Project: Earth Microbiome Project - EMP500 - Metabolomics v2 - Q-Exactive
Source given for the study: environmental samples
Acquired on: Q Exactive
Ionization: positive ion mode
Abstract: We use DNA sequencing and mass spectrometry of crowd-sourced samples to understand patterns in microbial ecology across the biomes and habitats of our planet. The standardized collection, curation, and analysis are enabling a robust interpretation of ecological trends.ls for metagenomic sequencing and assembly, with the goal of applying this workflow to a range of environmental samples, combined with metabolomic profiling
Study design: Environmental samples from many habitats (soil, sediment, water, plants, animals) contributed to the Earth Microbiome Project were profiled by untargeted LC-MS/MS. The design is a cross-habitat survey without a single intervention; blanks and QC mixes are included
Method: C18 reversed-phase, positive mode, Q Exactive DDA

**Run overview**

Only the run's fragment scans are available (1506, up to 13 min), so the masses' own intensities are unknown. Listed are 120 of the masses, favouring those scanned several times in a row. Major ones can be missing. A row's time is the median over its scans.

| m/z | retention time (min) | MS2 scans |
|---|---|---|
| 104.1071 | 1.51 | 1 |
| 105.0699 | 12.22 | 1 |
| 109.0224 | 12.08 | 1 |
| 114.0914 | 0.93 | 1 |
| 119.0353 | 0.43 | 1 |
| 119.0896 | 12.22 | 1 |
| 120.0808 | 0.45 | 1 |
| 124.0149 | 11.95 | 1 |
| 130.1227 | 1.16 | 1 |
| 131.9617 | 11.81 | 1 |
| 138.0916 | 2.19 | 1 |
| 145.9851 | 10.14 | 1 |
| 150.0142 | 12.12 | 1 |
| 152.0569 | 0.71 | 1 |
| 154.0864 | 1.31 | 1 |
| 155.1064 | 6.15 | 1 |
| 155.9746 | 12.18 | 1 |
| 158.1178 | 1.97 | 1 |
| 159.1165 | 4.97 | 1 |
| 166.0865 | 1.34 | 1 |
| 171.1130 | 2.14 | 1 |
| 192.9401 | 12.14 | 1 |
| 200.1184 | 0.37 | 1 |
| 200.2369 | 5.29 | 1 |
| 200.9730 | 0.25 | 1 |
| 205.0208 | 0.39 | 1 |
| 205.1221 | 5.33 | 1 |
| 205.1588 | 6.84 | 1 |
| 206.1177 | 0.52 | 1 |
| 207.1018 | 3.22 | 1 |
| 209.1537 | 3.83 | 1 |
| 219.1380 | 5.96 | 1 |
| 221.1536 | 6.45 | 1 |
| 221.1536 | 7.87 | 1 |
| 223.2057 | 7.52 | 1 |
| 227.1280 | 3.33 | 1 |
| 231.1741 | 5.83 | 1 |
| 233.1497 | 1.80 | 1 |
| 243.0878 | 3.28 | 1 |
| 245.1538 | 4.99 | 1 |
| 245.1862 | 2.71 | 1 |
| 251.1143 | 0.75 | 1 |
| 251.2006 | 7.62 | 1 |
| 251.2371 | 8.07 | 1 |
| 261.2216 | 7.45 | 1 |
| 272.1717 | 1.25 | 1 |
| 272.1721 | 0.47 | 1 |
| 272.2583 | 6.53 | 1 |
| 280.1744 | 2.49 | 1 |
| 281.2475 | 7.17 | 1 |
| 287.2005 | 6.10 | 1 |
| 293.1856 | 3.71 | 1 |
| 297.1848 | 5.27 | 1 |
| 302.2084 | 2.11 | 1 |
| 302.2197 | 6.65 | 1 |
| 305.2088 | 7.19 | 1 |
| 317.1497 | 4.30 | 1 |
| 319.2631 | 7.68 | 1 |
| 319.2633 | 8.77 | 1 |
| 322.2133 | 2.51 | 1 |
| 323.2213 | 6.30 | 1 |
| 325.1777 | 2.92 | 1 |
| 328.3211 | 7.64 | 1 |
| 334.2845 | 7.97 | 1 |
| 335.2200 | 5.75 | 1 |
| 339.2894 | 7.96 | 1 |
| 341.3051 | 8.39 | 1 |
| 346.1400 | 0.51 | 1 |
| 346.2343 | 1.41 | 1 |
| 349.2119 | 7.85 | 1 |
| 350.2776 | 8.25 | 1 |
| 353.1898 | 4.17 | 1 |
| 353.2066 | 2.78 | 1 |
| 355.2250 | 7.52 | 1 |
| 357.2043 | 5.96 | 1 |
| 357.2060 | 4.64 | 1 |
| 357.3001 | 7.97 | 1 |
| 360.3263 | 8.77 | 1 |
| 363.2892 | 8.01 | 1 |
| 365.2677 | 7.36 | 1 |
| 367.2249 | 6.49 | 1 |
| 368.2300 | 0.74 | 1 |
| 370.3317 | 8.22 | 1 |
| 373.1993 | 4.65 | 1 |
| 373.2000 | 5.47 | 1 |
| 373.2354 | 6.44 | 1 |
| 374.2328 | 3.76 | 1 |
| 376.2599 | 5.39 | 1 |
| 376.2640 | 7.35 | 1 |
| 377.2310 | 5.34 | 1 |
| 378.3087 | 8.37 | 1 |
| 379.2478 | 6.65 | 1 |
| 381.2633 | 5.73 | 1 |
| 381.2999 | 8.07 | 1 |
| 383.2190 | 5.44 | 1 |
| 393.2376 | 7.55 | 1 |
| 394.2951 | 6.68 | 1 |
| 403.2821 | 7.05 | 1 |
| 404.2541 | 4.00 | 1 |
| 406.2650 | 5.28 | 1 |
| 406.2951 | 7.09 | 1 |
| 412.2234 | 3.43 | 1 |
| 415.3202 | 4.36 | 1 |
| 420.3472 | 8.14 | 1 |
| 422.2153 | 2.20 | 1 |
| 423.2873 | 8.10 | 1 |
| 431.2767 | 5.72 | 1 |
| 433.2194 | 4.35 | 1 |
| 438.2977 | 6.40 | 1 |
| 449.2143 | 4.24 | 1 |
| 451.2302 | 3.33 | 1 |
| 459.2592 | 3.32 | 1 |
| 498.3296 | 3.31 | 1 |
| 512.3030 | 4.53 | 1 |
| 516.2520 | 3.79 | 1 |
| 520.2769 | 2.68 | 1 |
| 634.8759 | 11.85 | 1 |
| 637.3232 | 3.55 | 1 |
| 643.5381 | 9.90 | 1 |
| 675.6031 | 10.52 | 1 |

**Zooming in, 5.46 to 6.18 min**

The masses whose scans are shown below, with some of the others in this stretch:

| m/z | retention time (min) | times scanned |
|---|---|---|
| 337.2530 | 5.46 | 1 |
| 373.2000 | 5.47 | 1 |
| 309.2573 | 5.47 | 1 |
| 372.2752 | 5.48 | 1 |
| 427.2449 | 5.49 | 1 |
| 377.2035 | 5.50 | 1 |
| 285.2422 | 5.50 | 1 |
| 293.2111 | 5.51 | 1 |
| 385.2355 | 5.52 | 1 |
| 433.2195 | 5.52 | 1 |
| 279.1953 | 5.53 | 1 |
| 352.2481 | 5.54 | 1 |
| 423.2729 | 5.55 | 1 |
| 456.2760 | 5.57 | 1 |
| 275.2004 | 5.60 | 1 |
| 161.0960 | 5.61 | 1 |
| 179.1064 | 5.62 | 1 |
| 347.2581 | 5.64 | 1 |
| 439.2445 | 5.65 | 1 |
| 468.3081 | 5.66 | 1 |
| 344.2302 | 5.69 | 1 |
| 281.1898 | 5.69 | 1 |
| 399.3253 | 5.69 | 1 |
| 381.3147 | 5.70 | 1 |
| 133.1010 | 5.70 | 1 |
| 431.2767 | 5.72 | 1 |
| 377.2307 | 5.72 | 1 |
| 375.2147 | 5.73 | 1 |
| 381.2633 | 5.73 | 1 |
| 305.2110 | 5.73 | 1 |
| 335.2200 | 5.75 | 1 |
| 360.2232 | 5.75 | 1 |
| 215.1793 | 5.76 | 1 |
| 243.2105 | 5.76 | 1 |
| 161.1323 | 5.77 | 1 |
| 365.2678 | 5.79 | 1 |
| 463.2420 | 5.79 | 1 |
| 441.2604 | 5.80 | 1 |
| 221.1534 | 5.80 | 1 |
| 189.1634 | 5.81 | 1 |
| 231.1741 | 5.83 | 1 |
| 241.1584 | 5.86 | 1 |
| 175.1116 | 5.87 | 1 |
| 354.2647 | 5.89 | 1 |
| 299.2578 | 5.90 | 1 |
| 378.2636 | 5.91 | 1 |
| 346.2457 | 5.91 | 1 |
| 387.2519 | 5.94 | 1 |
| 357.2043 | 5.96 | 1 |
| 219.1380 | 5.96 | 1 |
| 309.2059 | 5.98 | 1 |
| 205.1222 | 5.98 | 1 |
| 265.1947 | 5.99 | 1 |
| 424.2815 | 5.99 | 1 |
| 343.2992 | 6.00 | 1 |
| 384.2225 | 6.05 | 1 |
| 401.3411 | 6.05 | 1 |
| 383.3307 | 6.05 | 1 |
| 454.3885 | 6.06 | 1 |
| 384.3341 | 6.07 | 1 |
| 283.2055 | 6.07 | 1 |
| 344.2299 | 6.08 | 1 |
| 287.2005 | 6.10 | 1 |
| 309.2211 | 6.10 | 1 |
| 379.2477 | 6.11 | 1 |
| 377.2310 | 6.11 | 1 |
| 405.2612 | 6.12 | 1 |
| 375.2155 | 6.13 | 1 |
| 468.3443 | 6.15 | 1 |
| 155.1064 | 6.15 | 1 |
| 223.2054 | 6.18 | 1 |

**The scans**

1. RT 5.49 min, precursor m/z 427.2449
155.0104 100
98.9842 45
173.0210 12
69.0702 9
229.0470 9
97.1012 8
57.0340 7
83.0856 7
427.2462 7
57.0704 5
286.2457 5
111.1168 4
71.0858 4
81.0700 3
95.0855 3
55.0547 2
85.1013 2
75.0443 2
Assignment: Tentative composition C24H36NaO5+. This ion alone may not settle the call. Estimated probability 0.67.
Annotated peaks:
57.0340: C3H5O+
57.0704: C4H9+
69.0702: C5H9+
83.0856: C6H11+
97.1012: C7H13+
111.1168: C8H15+
173.0210: C8H6NaO3+
229.0470: C11H10NaO4+
427.2462: C24H36NaO5+ precursor

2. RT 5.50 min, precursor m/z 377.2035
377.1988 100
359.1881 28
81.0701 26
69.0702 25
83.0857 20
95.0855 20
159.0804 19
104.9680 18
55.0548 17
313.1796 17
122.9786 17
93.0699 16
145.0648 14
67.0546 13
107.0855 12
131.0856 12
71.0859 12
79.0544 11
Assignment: Fragments with one fitting formula: 131.0856 C10H11+, 107.0855 C8H11+, 95.0855 C7H11+, 93.0699 C7H9+, 83.0857 C6H11+, 81.0701 C6H9+, 79.0544 C6H7+, 71.0859 C5H11+, 69.0702 C5H9+, 67.0546 C5H7+, 55.0548 C4H7+.

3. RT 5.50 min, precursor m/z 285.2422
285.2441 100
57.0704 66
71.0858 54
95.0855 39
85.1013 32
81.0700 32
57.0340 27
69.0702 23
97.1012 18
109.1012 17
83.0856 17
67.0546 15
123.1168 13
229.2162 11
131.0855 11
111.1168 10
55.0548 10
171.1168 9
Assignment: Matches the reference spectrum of MG 14:0: C17H34O4, ion [M+H-H2O]+.
Annotated peaks:
55.0548: C4H7+
57.0340: C3H5O+
57.0704: C4H9+
67.0546: C5H7+
69.0702: C5H9+
71.0858: C5H11+
81.0700: C6H9+
83.0856: C6H11+
85.1013: C6H13+
95.0855: C7H11+
97.1012: C7H13+
109.1012: C8H13+
111.1168: C8H15+
123.1168: C9H15+
229.2162: C14H29O2+ (loss of C3H4O)
285.2441: C17H33O3+ precursor

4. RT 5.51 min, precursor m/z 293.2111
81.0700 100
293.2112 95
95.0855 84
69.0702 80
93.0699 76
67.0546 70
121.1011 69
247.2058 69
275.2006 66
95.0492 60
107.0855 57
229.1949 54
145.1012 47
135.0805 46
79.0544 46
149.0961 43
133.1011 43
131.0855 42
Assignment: Ion formula C18H29O3+; adduct and structure open. Estimated probability 1.00.
Annotated peaks:
67.0546: C5H7+
69.0702: C5H9+
79.0544: C6H7+
81.0700: C6H9+
93.0699: C7H9+
95.0492: C6H7O+
95.0855: C7H11+
107.0855: C8H11+
131.0855: C10H11+
135.0805: C9H11O+
145.1012: C11H13+
149.0961: C10H13O+
229.1949: C17H25+ (loss of CH2O2 + H2O)
247.2058: C17H27O+ (loss of CH2O2)
275.2006: C18H27O2+ (loss of H2O)
293.2112: C18H29O3+ precursor

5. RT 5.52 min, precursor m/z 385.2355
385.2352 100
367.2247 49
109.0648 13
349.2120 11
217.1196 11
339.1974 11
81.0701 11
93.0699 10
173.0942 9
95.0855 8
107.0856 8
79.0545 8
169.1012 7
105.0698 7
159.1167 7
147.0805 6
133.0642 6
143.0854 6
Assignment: Ion formula C24H33O4+; adduct and structure open. Estimated probability 1.00.
Annotated peaks:
79.0545: C6H7+
81.0701: C6H9+
93.0699: C7H9+
95.0855: C7H11+
105.0698: C8H9+
107.0856: C8H11+
109.0648: C7H9O+
133.0642: C9H9O+
143.0854: C11H11+
147.0805: C10H11O+
159.1167: C12H15+
169.1012: C13H13+
385.2352: C24H33O4+ precursor

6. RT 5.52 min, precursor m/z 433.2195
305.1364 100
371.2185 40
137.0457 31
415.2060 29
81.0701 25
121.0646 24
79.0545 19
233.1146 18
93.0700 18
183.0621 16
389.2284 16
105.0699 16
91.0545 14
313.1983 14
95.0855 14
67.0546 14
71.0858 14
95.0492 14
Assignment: Mass differences fit CO2 to 389.2284. Fragments with one fitting formula: 137.0457 C5H5N4O+, 121.0646 C8H9O+, 105.0699 C8H9+, 95.0855 C7H11+, 95.0492 C6H7O+, 93.0700 C7H9+, 91.0545 C7H7+, 81.0701 C6H9+, 79.0545 C6H7+, 71.0858 C5H11+, 67.0546 C5H7+. Formula candidates: C20H29N6O5+, score 0.20.

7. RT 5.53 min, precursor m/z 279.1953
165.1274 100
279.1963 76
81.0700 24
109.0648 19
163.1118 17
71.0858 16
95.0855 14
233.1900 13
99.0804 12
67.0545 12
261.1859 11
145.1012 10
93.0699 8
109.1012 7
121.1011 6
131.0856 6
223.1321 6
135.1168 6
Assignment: Ion formula C17H27O3+; adduct and structure open. Estimated probability 0.99.
Annotated peaks:
67.0545: C5H7+
71.0858: C5H11+
81.0700: C6H9+
93.0699: C7H9+
95.0855: C7H11+
99.0804: C6H11O+
109.0648: C7H9O+
109.1012: C8H13+
131.0856: C10H11+
135.1168: C10H15+
145.1012: C11H13+
163.1118: C11H15O+
165.1274: C11H17O+
223.1321: C13H19O3+ (loss of C4H8)
233.1900: C16H25O+ (loss of CH2O2)
261.1859: C17H25O2+ (loss of H2O)
279.1963: C17H27O3+ precursor

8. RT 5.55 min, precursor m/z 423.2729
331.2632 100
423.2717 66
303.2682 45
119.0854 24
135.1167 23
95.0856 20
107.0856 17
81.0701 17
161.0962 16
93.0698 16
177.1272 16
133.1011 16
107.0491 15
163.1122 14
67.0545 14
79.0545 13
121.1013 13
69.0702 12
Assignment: Tentative composition C24H39O6+. This spectrum alone may not be enough to confirm it. Estimated probability 0.54.
Annotated peaks:
67.0545: C5H7+
69.0702: C5H9+
79.0545: C6H7+
81.0701: C6H9+
93.0698: C7H9+
95.0856: C7H11+
107.0491: C7H7O+
107.0856: C8H11+
119.0854: C9H11+
135.1167: C10H15+
161.0962: C11H13O+
163.1122: C11H15O+
177.1272: C12H17O+
303.2682: C21H35O+
331.2632: C22H35O2+ (loss of C2H4O4)
423.2717: C24H39O6+ precursor

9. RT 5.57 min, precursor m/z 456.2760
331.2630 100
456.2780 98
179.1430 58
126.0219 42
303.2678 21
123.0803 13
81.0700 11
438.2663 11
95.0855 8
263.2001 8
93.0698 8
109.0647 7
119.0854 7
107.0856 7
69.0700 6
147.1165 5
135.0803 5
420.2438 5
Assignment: Likely formula C24H41NO5S ([M+H]+, ion C24H42NO5S+). Estimated probability 0.75.
Annotated peaks:
69.0700: C5H9+
81.0700: C6H9+
93.0698: C7H9+
95.0855: C7H11+
107.0856: C8H11+
109.0647: C7H9O+
119.0854: C9H11+
123.0803: C8H11O+
126.0219: C2H8NO3S+
135.0803: C9H11O+
147.1165: C11H15+
179.1430: C12H19O+
263.2001: C17H27O2+
303.2678: C21H35O+
331.2630: C22H35O2+
438.2663: C24H40NO4S+ (loss of H2O)
456.2780: C24H42NO5S+ precursor
Structure candidates for C24H41NO5S [M+H]+, most likely first:
0.22 CCCCCc1oc(C=CCCCCCCCCC(=O)NCCS(=O)(=O)O)c(C)c1C (in silico)
0.78 none of these

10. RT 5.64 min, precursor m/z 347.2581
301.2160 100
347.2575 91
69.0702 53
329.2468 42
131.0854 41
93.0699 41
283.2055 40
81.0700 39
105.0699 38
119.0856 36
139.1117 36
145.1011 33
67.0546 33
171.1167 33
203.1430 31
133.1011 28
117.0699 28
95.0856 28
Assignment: [M+H-H2O]+ of C22H36O4; a weak lead is Prostaglandin A1 ethyl ester, CCCCCC(O)C=CC1C=CC(=O)C1CCCCCCC(=O)OCC or something close to it. Estimated probability 0.60.
Annotated peaks:
67.0546: C5H7+
69.0702: C5H9+
81.0700: C6H9+
93.0699: C7H9+
95.0856: C7H11+
105.0699: C8H9+
117.0699: C9H9+
119.0856: C9H11+
131.0854: C10H11+
139.1117: C9H15O+
145.1011: C11H13+
171.1167: C13H15+
203.1430: C14H19O+
283.2055: C20H27O+
301.2160: C20H29O2+ (loss of C2H6O)
329.2468: C22H33O2+ (loss of H2O)
347.2575: C22H35O3+ precursor
Structure candidates for C22H36O4 [M+H-H2O]+, most likely first:
0.36 Prostaglandin A1 ethyl ester, CCCCCC(O)C=CC1C=CC(=O)C1CCCCCCC(=O)OCC
0.13 CCCCC=C1CCC2C(CC(=O)C2CCCCCCC(=O)OCC)O1
0.03 CCCCCC(O)C=CC1C(=O)C=CC1CCCCCCC(=O)OCC (in silico)
0.48 none of these

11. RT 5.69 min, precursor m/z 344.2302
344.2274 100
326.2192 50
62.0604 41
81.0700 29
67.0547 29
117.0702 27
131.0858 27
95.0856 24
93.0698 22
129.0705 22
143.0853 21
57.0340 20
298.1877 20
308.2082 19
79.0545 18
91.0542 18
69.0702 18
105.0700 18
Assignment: Ion formula C22H31O3+; adduct and structure open. What was isolated is the M+1 isotope of that ion. Estimated probability 0.98.

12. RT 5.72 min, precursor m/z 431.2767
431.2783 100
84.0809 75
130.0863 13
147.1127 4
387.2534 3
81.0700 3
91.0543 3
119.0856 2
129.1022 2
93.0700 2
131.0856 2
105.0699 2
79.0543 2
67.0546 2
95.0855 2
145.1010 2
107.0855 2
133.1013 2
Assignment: Fragments with one fitting formula: 147.1127 C6H15N2O2+, 130.0863 C6H12NO2+, 84.0809 C5H10N+. Commonly read as 84.0809 (lysine or pipecolate immonium), though other structures fit. Formula candidates: C22H35N6O3+, score 0.14; C21H39N2O7+, score 0.10.

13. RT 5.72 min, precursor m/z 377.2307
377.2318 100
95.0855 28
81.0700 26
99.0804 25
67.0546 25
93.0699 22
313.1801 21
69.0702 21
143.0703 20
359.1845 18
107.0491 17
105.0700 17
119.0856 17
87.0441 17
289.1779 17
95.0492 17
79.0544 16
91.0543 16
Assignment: Tentative composition C22H33O5+. This scan alone may not settle the call. Estimated probability 0.73.
Annotated peaks:
67.0546: C5H7+
69.0702: C5H9+
79.0544: C6H7+
81.0700: C6H9+
87.0441: C4H7O2+
91.0543: C7H7+
93.0699: C7H9+
95.0492: C6H7O+
95.0855: C7H11+
99.0804: C6H11O+
105.0700: C8H9+
107.0491: C7H7O+
119.0856: C9H11+
143.0703: C7H11O3+
313.1801: C20H25O3+
377.2318: C22H33O5+ precursor

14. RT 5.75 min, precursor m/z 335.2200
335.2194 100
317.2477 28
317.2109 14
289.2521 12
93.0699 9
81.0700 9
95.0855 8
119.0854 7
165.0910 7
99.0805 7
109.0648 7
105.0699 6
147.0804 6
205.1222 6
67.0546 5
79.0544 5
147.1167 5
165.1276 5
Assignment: Fragments with one fitting formula: 165.1276 C11H17O+, 147.1167 C11H15+, 119.0854 C9H11+, 109.0648 C7H9O+, 105.0699 C8H9+, 99.0805 C6H11O+, 95.0855 C7H11+, 93.0699 C7H9+, 81.0700 C6H9+, 79.0544 C6H7+, 67.0546 C5H7+.

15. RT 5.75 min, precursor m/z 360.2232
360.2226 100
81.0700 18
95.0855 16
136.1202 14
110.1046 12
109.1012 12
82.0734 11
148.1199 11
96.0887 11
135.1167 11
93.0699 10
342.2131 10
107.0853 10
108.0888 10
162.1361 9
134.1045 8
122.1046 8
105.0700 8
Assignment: Tentative composition C22H31O4+. What was isolated is the M+1 isotope of that ion.

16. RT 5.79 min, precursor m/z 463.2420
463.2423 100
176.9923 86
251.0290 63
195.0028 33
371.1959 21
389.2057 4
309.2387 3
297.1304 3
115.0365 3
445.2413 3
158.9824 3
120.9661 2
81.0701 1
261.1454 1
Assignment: A weak lead: LPG O-14:1, C20H41O8P, [M+Na]+. Estimated probability 0.61.
Annotated peaks:
176.9923: C3H7NaO5P+
195.0028: C3H9NaO6P+
251.0290: C6H13NaO7P+
371.1959: C17H33NaO5P+ (loss of C3H8O3)
389.2057: C17H35NaO6P+ (loss of C3H6O2)
463.2423: C20H41NaO8P+ precursor

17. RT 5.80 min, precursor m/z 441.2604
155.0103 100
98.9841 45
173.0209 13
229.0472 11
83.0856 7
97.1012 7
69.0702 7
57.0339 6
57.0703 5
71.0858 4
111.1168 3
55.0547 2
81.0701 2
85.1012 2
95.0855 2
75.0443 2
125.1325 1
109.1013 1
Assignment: Appears at about the same time as scan 16, and the two masses fit one molecule, C20H41O8P, as [M+Na]+ there and [M+H]+ here. A weak lead: LPG O-14:1, C20H41O8P, [M+H]+. Estimated probability 0.64.
Annotated peaks:
57.0339: C3H5O+
57.0703: C4H9+
69.0702: C5H9+
71.0858: C5H11+
83.0856: C6H11+
97.1012: C7H13+
98.9841: H4O4P+
155.0103: C3H8O5P+
173.0209: C3H10O6P+
229.0472: C6H14O7P+

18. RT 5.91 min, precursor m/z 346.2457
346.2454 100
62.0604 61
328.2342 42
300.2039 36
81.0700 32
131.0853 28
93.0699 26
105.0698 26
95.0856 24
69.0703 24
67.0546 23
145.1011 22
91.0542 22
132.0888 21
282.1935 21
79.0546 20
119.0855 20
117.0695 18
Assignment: Ion formula C22H33O3+; adduct and structure open. What was isolated is the M+1 isotope of that ion. Estimated probability 0.93.

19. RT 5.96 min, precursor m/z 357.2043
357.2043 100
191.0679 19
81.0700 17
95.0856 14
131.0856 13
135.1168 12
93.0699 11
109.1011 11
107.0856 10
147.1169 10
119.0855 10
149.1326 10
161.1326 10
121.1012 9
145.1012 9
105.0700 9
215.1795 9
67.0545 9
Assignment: A weak lead: FA 20:5;O2, C20H30O4, [M+Na]+. Estimated probability 0.54.
Annotated peaks:
67.0545: C5H7+
81.0700: C6H9+
93.0699: C7H9+
95.0856: C7H11+
105.0700: C8H9+
107.0856: C8H11+
109.1011: C8H13+
119.0855: C9H11+
131.0856: C10H11+
135.1168: C10H15+
145.1012: C11H13+
147.1169: C11H15+
149.1326: C11H17+
161.1326: C12H17+
191.0679: C9H12NaO3+
215.1795: C16H23+
357.2043: C20H30NaO4+ precursor

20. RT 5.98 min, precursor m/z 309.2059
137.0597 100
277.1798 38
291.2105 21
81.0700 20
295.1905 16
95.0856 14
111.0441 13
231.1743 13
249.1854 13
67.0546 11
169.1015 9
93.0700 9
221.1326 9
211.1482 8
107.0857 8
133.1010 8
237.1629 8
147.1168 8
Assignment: Likely formula C18H28O4 ([M+H]+, ion C18H29O4+). Estimated probability 0.75.
Annotated peaks:
67.0546: C5H7+
81.0700: C6H9+
93.0700: C7H9+
95.0856: C7H11+
107.0857: C8H11+
111.0441: C6H7O2+
137.0597: C8H9O2+
147.1168: C11H15+
169.1015: C13H13+
211.1482: C16H19+
221.1326: C17H17+
231.1743: C16H23O+ (loss of C2H6O3)
237.1629: C18H21+
249.1854: C16H25O2+ (loss of C2H4O2)
277.1798: C17H25O3+ (loss of CH4O)
295.1905: C17H27O4+ (loss of CH2)

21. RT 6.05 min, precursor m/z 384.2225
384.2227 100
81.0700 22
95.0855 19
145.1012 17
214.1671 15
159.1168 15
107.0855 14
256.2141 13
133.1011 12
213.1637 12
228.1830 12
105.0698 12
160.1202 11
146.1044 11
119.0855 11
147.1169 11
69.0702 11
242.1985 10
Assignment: Tentative composition C22H32NaO4+. What was isolated is the M+1 isotope of that ion. Estimated probability 0.80.

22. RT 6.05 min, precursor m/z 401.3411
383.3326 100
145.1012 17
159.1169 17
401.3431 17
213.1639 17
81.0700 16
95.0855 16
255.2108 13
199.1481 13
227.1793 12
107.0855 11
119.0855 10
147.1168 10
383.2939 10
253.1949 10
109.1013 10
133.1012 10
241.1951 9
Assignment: Ion formula C27H45O2+; adduct and structure open. Estimated probability 1.00. Likely class: Steroids and steroid derivatives.
Annotated peaks:
81.0700: C6H9+
95.0855: C7H11+
107.0855: C8H11+
109.1013: C8H13+
119.0855: C9H11+
145.1012: C11H13+
147.1168: C11H15+
159.1169: C12H15+
199.1481: C15H19+
213.1639: C16H21+
227.1793: C17H23+
241.1951: C18H25+
255.2108: C19H27+
401.3431: C27H45O2+ precursor

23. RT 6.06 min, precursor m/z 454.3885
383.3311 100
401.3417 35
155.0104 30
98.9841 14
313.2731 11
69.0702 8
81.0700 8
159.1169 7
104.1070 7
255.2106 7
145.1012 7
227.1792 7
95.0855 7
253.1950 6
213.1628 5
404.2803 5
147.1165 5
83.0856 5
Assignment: [M+NH4]+ of C27H48O4: 5beta-cholestane-3alpha,7alpha,12alpha,26-tetrol, CC(CO)CCCC(C)C1CCC2C3C(O)CC4CC(O)CCC4(C)C3CC(O)C12C, or an isomer much like it. Estimated probability 0.91.
Annotated peaks:
69.0702: C5H9+
81.0700: C6H9+
83.0856: C6H11+
95.0855: C7H11+
145.1012: C11H13+
147.1165: C11H15+
159.1169: C12H15+
213.1628: C16H21+
227.1792: C17H23+
313.2731: C19H37O3+
383.3311: C27H43O+
401.3417: C27H45O2+ (loss of 2 H2O + NH3)
Structure candidates for C27H48O4 [M+NH4]+, most likely first:
0.27 5beta-cholestane-3alpha,7alpha,12alpha,26-tetrol, CC(CO)CCCC(C)C1CCC2C3C(O)CC4CC(O)CCC4(C)C3CC(O)C12C
0.11 Cholestane-3,7,12,25-tetrol, CC(CCCC(C)(C)O)C1CCC2C3C(O)CC4CC(O)CCC4(C)C3CC(O)C12C
0.06 5alpha-Cholestane-3alpha,7alpha,16alpha,26-tetrol, CC(CO)CCCC(C)C1C(O)CC2C3C(O)CC4CC(O)CCC4(C)C3CCC21C
0.05 5beta-Cholestane-3alpha,7alpha,12alpha,23-tetrol, CC(C)CC(O)CC(C)C1CCC2C3C(O)CC4CC(O)CCC4(C)C3CC(O)C12C
0.05 5beta-cholestane-3alpha,7alpha,12alpha,24-tetrol, CC(C)C(O)CCC(C)C1CCC2C3C(O)CC4CC(O)CCC4(C)C3CC(O)C12C
0.46 none of these

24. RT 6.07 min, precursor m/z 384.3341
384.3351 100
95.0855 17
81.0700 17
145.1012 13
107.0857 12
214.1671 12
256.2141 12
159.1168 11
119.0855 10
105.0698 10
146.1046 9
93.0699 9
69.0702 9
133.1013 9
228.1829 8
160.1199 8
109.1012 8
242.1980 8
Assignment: Ion formula C27H43O+; adduct and structure open. What was isolated is the M+1 isotope of that ion. Estimated probability 0.97.

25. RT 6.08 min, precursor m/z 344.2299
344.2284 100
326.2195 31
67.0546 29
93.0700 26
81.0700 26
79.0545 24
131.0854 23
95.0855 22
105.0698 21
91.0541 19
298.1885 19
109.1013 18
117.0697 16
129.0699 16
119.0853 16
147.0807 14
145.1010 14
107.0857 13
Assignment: Ion formula C22H31O3+; adduct and structure open. What was isolated is the M+1 isotope of that ion. Estimated probability 0.98.

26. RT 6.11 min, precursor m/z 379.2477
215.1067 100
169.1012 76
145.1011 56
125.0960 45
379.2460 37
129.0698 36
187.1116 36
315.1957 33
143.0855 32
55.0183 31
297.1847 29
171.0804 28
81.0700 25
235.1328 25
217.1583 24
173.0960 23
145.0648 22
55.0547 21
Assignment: Tentative composition C22H35O5+. Estimated probability 0.54.
Annotated peaks:
55.0183: C3H3O+
55.0547: C4H7+
81.0700: C6H9+
125.0960: C8H13O+
129.0698: C10H9+
143.0855: C11H11+
145.0648: C10H9O+
145.1011: C11H13+
169.1012: C13H13+
171.0804: C12H11O+
173.0960: C12H13O+
187.1116: C13H15O+
217.1583: C15H21O+
235.1328: C14H19O3+
297.1847: C20H25O2+
315.1957: C20H27O3+
379.2460: C22H35O5+ precursor

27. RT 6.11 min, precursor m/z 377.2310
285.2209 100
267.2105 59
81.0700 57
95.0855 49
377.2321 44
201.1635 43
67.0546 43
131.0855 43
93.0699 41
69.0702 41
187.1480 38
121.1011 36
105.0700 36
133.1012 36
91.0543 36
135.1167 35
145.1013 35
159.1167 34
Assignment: Tentative composition C22H33O5+. This scan alone may not settle the call. Estimated probability 0.64.
Annotated peaks:
67.0546: C5H7+
69.0702: C5H9+
81.0700: C6H9+
91.0543: C7H7+
93.0699: C7H9+
95.0855: C7H11+
105.0700: C8H9+
131.0855: C10H11+
135.1167: C10H15+
145.1013: C11H13+
159.1167: C12H15+
187.1480: C14H19+
201.1635: C15H21+
267.2105: C20H27+
285.2209: C20H29O+ (loss of C2H4O4)
377.2321: C22H33O5+ precursor

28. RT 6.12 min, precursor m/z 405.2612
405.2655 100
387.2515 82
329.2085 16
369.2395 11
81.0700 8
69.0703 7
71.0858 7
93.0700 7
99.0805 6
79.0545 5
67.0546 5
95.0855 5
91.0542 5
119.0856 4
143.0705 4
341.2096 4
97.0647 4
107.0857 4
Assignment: Mass differences fit H2O to 387.2515, 2 H2O to 369.2395. Formula candidates: C22H38NaO5+, score 0.64. The first would be C22H38O5 as [M+Na]+. Under C22H38NaO5+: peaks explained: 387.2515 C22H36NaO4+, 329.2085 C19H30NaO3+, 143.0705 C7H11O3+, 119.0856 C9H11+, 107.0857 C8H11+, 99.0805 C6H11O+, 97.0647 C6H9O+, 95.0855 C7H11+, 93.0700 C7H9+, 91.0542 C7H7+, 81.0700 C6H9+, 79.0545 C6H7+, 71.0858 C5H11+, 69.0703 C5H9+, 67.0546 C5H7+.

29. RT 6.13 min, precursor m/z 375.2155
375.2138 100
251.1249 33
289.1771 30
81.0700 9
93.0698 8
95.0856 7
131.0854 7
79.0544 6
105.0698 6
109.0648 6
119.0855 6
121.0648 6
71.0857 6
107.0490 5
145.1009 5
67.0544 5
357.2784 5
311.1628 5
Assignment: Fragments with one fitting formula: 145.1009 C11H13+, 131.0854 C10H11+, 121.0648 C8H9O+, 119.0855 C9H11+, 109.0648 C7H9O+, 107.0490 C7H7O+, 105.0698 C8H9+, 95.0856 C7H11+, 93.0698 C7H9+, 81.0700 C6H9+, 79.0544 C6H7+, 71.0857 C5H11+, 67.0544 C5H7+. Formula candidates: C20H32NaO5+, score 0.10.

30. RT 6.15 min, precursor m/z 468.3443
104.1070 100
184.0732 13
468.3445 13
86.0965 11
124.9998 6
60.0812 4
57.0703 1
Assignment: Likely the lipid LPC O-15:0 (C23H50NO6P, [M+H]+). Estimated probability 0.84.
Annotated peaks:
60.0812: C3H10N+
86.0965: C5H12N+
104.1070: C5H14NO+
124.9998: C2H6O4P+
184.0732: C5H15NO4P+
468.3445: C23H51NO6P+ precursor

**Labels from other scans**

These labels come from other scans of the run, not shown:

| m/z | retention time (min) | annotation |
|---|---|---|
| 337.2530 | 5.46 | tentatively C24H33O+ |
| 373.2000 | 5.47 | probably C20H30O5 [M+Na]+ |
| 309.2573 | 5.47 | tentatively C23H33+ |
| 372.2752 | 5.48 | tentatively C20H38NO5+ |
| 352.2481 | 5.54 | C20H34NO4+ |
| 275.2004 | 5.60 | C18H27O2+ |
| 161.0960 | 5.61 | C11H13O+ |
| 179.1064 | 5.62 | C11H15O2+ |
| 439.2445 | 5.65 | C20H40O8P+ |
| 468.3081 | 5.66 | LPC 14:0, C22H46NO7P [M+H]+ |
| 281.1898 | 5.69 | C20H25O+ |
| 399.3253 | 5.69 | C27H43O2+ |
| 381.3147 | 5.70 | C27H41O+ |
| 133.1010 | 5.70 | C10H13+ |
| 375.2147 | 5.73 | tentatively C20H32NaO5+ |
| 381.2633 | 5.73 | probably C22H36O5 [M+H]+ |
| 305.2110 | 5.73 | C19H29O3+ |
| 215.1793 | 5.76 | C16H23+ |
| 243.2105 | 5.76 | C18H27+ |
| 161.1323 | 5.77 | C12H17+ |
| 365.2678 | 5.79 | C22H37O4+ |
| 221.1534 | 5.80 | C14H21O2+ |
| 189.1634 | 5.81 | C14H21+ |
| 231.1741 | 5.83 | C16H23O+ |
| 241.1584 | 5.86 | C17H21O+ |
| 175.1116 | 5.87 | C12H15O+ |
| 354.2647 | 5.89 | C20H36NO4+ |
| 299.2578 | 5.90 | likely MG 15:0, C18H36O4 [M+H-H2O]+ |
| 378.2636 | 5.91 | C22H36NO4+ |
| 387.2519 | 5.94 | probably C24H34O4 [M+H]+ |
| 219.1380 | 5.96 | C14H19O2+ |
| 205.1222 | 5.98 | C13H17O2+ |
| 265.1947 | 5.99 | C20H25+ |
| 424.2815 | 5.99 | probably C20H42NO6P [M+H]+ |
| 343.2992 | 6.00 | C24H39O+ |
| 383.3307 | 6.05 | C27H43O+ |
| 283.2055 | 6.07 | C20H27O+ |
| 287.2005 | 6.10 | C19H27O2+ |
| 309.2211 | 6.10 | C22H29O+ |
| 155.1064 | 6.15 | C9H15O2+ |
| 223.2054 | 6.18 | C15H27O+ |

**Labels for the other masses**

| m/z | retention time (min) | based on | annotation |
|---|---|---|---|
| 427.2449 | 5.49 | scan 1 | tentatively C24H36NaO5+ |
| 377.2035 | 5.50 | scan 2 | unknown |
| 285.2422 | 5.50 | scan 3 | putatively MG 14:0, C17H34O4 [M+H-H2O]+ |
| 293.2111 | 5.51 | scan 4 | C18H29O3+ |
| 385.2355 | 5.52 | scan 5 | C24H33O4+ |
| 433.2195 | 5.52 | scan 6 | unknown |
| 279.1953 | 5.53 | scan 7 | C17H27O3+ |
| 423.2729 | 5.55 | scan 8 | tentatively C24H39O6+ |
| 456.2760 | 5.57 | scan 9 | probably C24H41NO5S [M+H]+ |
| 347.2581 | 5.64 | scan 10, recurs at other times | tentatively Prostaglandin A1 ethyl ester or an isomer, C22H36O4 [M+H-H2O]+ (perhaps background, or a peak's tail) |
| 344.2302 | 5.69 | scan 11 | perhaps an isotope peak of C22H31O3+ |
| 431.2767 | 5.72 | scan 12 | unknown |
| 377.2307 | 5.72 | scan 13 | tentatively C22H33O5+ |
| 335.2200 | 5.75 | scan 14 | unknown |
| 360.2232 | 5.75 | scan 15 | perhaps an isotope peak of C22H31O4+ |
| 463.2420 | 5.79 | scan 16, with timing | probably [M+Na]+ of the molecule that gives 441.2604 (tentatively LPG O-14:1) |
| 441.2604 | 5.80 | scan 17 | tentatively LPG O-14:1, C20H41O8P [M+H]+ |
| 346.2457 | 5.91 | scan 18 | perhaps an isotope peak of C22H33O3+ |
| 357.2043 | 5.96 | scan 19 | tentatively FA 20:5;O2, C20H30O4 [M+Na]+ |
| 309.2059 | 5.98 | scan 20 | probably C18H28O4 [M+H]+ |
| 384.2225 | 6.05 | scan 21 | perhaps an isotope peak of C22H32NaO4+ |
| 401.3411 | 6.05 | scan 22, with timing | probably [M+H-2H2O]+ of the molecule that gives 454.3885 (C27H48O4) |
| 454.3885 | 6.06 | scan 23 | 5beta-cholestane-3alpha,7alpha,12alpha,26-tetrol or an isomer, C27H48O4 [M+NH4]+ |
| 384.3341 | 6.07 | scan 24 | perhaps an isotope peak of C27H43O+ |
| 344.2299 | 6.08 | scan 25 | perhaps an isotope peak of C22H31O3+ |
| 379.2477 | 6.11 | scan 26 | tentatively C22H35O5+ |
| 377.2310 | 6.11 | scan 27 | tentatively C22H33O5+ |
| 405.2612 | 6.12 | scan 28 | unknown |
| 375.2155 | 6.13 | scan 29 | unknown |
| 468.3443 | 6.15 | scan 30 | likely LPC O-15:0, C23H50NO6P [M+H]+ |

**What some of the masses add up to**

- At 5.80 min, 2 masses probably come from one molecule, tentatively LPG O-14:1 (C20H41O8P): 441.2604 [M+H]+ and 463.2420 [M+Na]+.
- At 6.06 min, 2 masses probably come from one molecule, 5beta-cholestane-3alpha,7alpha,12alpha,26-tetrol or an isomer (C27H48O4): 454.3885 [M+NH4]+ and 401.3411 [M+H-2H2O]+.